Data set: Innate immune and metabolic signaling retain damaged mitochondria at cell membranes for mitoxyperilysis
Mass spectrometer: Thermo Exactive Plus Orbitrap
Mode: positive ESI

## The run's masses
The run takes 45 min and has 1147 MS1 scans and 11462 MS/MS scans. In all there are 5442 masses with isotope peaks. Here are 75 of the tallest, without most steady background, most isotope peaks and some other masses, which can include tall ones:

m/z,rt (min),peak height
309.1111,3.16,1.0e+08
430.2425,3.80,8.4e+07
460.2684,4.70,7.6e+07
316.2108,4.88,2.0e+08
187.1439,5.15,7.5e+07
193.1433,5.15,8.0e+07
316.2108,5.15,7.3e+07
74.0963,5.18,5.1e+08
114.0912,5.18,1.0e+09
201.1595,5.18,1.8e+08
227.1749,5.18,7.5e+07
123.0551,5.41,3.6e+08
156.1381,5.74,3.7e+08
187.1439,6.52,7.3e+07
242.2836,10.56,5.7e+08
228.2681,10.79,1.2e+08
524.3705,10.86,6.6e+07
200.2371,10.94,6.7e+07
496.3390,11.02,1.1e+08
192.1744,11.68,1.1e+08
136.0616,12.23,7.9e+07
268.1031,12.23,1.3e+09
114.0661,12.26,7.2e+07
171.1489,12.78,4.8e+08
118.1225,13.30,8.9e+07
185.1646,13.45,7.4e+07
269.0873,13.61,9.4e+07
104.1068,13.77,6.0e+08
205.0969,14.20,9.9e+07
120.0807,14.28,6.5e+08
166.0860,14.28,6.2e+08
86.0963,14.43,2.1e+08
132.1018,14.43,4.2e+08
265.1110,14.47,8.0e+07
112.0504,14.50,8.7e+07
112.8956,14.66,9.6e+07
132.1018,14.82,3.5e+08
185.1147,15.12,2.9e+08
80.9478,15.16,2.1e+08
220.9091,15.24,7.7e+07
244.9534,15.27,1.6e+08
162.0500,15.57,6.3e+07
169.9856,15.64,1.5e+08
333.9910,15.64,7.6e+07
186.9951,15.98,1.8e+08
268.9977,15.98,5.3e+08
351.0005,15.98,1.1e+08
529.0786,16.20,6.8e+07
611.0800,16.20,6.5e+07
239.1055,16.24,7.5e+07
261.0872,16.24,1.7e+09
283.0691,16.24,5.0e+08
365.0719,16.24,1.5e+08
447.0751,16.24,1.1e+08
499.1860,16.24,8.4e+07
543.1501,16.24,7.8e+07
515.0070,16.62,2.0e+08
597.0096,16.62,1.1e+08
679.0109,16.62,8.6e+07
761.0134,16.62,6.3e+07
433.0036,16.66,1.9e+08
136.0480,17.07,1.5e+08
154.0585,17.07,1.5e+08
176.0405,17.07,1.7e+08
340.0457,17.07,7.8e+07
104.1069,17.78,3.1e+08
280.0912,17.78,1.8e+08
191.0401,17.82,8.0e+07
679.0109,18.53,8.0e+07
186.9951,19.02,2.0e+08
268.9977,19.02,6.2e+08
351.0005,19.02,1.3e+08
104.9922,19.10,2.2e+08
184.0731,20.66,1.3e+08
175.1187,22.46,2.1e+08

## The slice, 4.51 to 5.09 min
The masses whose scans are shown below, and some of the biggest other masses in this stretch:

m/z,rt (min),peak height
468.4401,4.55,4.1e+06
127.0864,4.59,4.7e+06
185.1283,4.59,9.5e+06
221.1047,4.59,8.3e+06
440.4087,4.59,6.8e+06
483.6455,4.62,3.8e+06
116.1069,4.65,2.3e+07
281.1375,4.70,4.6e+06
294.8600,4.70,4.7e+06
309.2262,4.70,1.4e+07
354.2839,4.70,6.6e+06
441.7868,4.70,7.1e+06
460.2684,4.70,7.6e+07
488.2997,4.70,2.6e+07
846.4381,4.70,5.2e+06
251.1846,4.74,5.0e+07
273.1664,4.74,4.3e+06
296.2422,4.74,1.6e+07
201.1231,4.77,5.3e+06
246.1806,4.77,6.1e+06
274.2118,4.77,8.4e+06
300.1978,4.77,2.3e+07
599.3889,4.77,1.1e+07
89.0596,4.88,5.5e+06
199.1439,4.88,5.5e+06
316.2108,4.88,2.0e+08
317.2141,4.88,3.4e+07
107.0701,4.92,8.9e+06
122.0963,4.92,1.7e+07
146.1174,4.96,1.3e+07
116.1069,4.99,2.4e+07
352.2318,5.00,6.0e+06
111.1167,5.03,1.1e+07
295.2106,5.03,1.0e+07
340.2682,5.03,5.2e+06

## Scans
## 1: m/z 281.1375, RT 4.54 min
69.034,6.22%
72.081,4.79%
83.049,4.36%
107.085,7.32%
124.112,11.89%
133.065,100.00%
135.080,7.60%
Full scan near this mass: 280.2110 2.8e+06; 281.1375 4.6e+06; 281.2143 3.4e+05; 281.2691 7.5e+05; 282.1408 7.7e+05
The ion is C15H21O5+. (p = 0.99).
Fragment ions:
  69.034 = C4H5O+
  83.049 = C5H7O+
  107.085 = C8H11+
  133.065 = C9H9O+
  135.080 = C9H11O+

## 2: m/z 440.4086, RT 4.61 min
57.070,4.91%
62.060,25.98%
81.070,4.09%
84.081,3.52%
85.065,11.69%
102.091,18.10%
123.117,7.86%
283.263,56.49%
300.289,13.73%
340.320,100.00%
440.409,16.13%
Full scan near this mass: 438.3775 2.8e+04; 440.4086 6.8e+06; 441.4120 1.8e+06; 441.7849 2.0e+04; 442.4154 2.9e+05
C27H54NO3+; most likely C27H53NO3 as [M+H]+. No structure assigned. (p = 0.98).
Candidates for C27H53NO3 [M+H]+, with the chance of each:
  CCCCCCCCCCCCCCCC(=O)OCCN1C(C)(C)CC(O)CC1(C)C (in silico), p=0.20
  none of these, p=0.80
Fragment ions:
  57.070 = C4H9+
  62.060 = C2H8NO+
  81.070 = C6H9+
  85.065 = C5H9O+
  102.091 = C5H12NO+
  123.117 = C9H15+
  283.263 = C18H35O2+
  300.289 = C18H38NO2+
  340.320 = C21H42NO2+
  440.409 = C27H54NO3+ (precursor)

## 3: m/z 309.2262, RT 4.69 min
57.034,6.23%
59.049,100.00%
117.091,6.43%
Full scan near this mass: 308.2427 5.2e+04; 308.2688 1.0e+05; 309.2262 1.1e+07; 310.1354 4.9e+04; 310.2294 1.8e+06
C15H33O6+; most likely C15H32O6 as [M+H]+. No structure assigned. (p = 1.00).
Candidates for C15H32O6 [M+H]+, with the chance of each:
  PPG (5), CC(O)COC(C)COC(C)COC(C)COC(C)CO, p=0.28
  CC(O)COCC(C)OC(C)COCC(C)OC(C)CO, p=0.08
  CC(O)COC(C)COCC(C)OCC(C)OCC(C)O, p=0.04
  OCCCOCCCOCCCOCCCOCCCO, p=0.03
  none of these, p=0.57
Fragment ions:
  57.034 = C3H5O+
  59.049 = C3H7O+
  117.091 = C6H13O2+

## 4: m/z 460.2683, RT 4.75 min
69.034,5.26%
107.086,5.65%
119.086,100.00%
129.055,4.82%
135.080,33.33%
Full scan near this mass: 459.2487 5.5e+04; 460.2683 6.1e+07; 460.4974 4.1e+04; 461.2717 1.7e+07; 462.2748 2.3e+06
Precursor ion composition C26H38NO6+; no structure assigned.
Fragment ions:
  69.034 = C4H5O+
  107.086 = C8H11+
  119.086 = C9H11+
  129.055 = C6H9O3+
  135.080 = C9H11O+

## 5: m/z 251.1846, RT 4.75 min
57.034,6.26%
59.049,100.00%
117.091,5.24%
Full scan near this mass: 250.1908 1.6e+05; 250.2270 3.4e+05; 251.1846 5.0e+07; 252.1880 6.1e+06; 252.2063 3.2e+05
Tentatively Tetrapropylene glycol, CC(O)COC(C)COC(C)COC(C)CO (C12H26O5, [M+H]+). (p = 0.53). Likely class: Organooxygen compounds.
Candidates for C12H26O5 [M+H]+, with the chance of each:
  Tetrapropylene glycol, CC(O)COC(C)COC(C)COC(C)CO, p=0.53
  CC(O)COCC(C)OC(C)COCC(C)O, p=0.07
  1-[2-[2-(2-hydroxypropoxy)propoxy]propoxy]propan-2-ol, CC(O)COCC(C)OCC(C)OCC(C)O, p=0.06
  3-[3-[3-(3-hydroxypropoxy)propoxy]propoxy]propan-1-ol, OCCCOCCCOCCCOCCCO, p=0.04
  none of these, p=0.30
Fragment ions:
  57.034 = C3H5O+
  59.049 = C3H7O+
  117.091 = C6H13O2+

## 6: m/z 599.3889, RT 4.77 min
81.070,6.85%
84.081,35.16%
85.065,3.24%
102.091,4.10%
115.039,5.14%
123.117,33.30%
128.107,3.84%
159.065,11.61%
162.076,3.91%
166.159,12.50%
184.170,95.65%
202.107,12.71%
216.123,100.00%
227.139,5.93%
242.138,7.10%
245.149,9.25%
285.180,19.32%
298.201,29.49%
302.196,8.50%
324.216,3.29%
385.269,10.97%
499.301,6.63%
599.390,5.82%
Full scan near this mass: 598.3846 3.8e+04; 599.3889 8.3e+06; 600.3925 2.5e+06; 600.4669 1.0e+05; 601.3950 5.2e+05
Best ion formula, uncertain: C31H55N2O9+. (p = 0.67).
Fragment ions:
  81.070 = C6H9+
  84.081 = C5H10N+
  102.091 = C5H12NO+
  115.039 = C5H7O3+
  123.117 = C9H15+
  159.065 = C7H11O4+
  166.159 = C11H20N+
  184.170 = C11H22NO+
  202.107 = C9H16NO4+
  216.123 = C10H18NO4+
  227.139 = C11H19N2O3+
  242.138 = C12H20NO4+
  245.149 = C11H21N2O4+
  285.180 = C14H25N2O4+
  298.201 = C16H28NO4+
  302.196 = C15H28NO5+
  385.269 = C20H37N2O5+
  499.301 = C25H43N2O8+
  599.390 = C31H55N2O9+ (precursor)

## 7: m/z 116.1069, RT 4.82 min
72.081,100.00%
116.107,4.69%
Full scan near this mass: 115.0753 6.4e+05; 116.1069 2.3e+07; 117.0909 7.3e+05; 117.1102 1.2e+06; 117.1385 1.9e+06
The ion is C6H14NO+. This scan alone may not settle the call. (p = 0.98).
Fragment ions:
  72.081 = C4H10N+ (loss of C2H4O)
  116.107 = C6H14NO+ (precursor)

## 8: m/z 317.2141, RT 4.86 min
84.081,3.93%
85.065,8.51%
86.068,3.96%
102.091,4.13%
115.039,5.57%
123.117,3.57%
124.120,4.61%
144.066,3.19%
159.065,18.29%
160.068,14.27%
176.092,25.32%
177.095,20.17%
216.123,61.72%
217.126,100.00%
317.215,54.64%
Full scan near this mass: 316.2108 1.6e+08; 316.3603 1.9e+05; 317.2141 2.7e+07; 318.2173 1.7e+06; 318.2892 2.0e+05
The ion is C16H30NO5+. What was isolated is the M+1 isotope of that ion.

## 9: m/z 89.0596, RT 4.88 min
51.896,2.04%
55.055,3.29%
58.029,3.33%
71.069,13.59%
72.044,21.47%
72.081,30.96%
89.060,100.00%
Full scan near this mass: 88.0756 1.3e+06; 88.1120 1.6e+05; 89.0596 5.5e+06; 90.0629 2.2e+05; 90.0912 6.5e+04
Best ion formula, uncertain: C4H9O2+. Another ion of the same compound would help confirm this.

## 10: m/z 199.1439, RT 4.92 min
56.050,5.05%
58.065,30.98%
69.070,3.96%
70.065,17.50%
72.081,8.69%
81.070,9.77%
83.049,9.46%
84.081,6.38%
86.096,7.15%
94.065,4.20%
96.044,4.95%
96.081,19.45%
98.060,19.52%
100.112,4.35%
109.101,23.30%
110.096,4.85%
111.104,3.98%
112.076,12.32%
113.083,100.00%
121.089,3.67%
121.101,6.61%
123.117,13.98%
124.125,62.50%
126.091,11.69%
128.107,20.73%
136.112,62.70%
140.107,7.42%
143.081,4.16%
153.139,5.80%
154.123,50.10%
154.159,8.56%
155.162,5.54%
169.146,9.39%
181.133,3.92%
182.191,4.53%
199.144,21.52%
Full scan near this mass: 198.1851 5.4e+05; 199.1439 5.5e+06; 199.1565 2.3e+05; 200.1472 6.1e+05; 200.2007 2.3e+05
The ion is C10H19N2O2+. (p = 0.93).
Fragment ions:
  56.050 = C3H6N+
  58.065 = C3H8N+
  70.065 = C4H8N+
  72.081 = C4H10N+
  81.070 = C6H9+
  83.049 = C5H7O+
  84.081 = C5H10N+
  86.096 = C5H12N+
  94.065 = C6H8N+
  96.044 = C5H6NO+
  96.081 = C6H10N+
  98.060 = C5H8NO+
  100.112 = C6H14N+ (loss of C4H5NO2)
  109.101 = C8H13+ (loss of C2H6N2O2)
  110.096 = C7H12N+ (loss of C3H7NO2)
  112.076 = C6H10NO+ (loss of C4H9NO)
  121.101 = C9H13+ (loss of CH6N2O2)
  123.117 = C9H15+ (loss of CH4N2O2)
  126.091 = C7H12NO+ (loss of C3H7NO)
  128.107 = C7H14NO+ (loss of C3H5NO)
  136.112 = C9H14N+ (loss of CH5NO2)
  140.107 = C8H14NO+ (loss of C2H5NO)
  143.081 = C6H11N2O2+ (loss of C4H8)
  153.139 = C9H17N2+ (loss of CH2O2)
  154.123 = C9H16NO+ (loss of CH3NO)
  199.144 = C10H19N2O2+ (precursor)

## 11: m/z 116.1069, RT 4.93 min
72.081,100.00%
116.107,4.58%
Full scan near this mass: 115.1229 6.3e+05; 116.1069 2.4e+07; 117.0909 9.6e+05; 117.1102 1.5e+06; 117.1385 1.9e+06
The ion is C6H14NO+. (p = 1.00).
Fragment ions:
  72.081 = C4H10N+ (loss of C2H4O)
  116.107 = C6H14NO+ (precursor)

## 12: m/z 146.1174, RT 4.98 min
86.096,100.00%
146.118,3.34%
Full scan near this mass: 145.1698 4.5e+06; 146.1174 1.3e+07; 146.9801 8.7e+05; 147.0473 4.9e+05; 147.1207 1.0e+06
The ion is C7H16NO2+. (p = 0.95). Likely class: Carboxylic acids and derivatives.
Fragment ions:
  86.096 = C5H12N+ (loss of C2H4O2)
  146.118 = C7H16NO2+ (precursor)

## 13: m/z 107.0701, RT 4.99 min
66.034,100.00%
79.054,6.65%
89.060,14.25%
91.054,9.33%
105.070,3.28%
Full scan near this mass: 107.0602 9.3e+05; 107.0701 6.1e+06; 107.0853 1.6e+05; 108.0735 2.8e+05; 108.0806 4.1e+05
The ion is C4H11O3+. Much of the strong signal is not assigned to this ion.

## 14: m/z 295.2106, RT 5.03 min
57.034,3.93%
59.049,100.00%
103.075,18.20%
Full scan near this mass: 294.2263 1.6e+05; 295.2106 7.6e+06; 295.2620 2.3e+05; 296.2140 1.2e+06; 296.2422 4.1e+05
C14H31O6+; most likely C14H30O6 as [M+H]+. No structure assigned. (p = 0.99). Likely class: Organooxygen compounds.
Candidates for C14H30O6 [M+H]+, with the chance of each:
  COCCOCCCOCCCOCCOCCOC (in silico), p=0.08
  CC(O)COCC(C)OCCOC(C)COCC(C)O, p=0.06
  CC(O)COC(C)COCCOCC(C)OCC(C)O, p=0.05
  OCCCOCCCOCCCOCCOCCCO (in silico), p=0.03
  none of these, p=0.78
Fragment ions:
  59.049 = C3H7O+
  103.075 = C5H11O2+

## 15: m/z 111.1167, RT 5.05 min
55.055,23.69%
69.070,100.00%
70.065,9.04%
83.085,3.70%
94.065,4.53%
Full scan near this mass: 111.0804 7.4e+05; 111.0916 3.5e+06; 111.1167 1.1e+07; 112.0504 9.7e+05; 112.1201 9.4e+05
The ion is C8H15+. (p = 1.00).
Fragment ions:
  55.055 = C4H7+ (loss of C4H8)
  69.070 = C5H9+ (loss of C3H6)

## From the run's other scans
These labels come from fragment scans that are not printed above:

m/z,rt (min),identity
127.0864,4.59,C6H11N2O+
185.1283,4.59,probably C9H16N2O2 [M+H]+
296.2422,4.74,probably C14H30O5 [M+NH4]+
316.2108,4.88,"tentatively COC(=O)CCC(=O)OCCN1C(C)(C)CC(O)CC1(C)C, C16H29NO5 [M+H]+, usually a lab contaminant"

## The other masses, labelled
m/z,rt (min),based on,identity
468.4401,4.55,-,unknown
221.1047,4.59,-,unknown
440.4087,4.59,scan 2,probably C27H53NO3 [M+H]+
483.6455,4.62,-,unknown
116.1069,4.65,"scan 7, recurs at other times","probably C6H14NO+ (perhaps background, or a peak's tail)"
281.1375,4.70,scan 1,C15H21O5+
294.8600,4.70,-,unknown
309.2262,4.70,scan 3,probably C15H32O6 [M+H]+
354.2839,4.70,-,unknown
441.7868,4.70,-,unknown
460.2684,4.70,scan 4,C26H38NO6+
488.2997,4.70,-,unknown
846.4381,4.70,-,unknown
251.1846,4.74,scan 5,"tentatively Tetrapropylene glycol, C12H26O5 [M+H]+, usually a lab contaminant"
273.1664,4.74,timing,"probably [M+Na]+ of the molecule that gives 251.1846 (tentatively Tetrapropylene glycol), usually a lab contaminant"
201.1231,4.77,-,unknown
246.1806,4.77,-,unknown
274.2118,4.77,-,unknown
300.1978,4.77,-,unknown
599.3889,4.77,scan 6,tentatively C31H55N2O9+
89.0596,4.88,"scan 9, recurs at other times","tentatively C4H9O2+ (perhaps background, or a peak's tail)"
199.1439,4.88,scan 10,C10H19N2O2+
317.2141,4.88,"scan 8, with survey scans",probably an isotope peak of 316.2108
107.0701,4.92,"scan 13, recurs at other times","probably C4H11O3+ (the spectrum may be mixed) (perhaps background, or a peak's tail)"
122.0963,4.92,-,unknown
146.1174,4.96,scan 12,C7H16NO2+
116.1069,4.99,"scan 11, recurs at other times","C6H14NO+ (perhaps background, or a peak's tail)"
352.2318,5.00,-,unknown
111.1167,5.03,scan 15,C8H15+
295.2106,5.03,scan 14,probably C14H30O6 [M+H]+
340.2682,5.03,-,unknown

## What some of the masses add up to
- At 4.74 min, 2 masses probably come from one molecule, tentatively Tetrapropylene glycol (C12H26O5), usually a lab contaminant: 251.1846 [M+H]+ and 273.1664 [M+Na]+.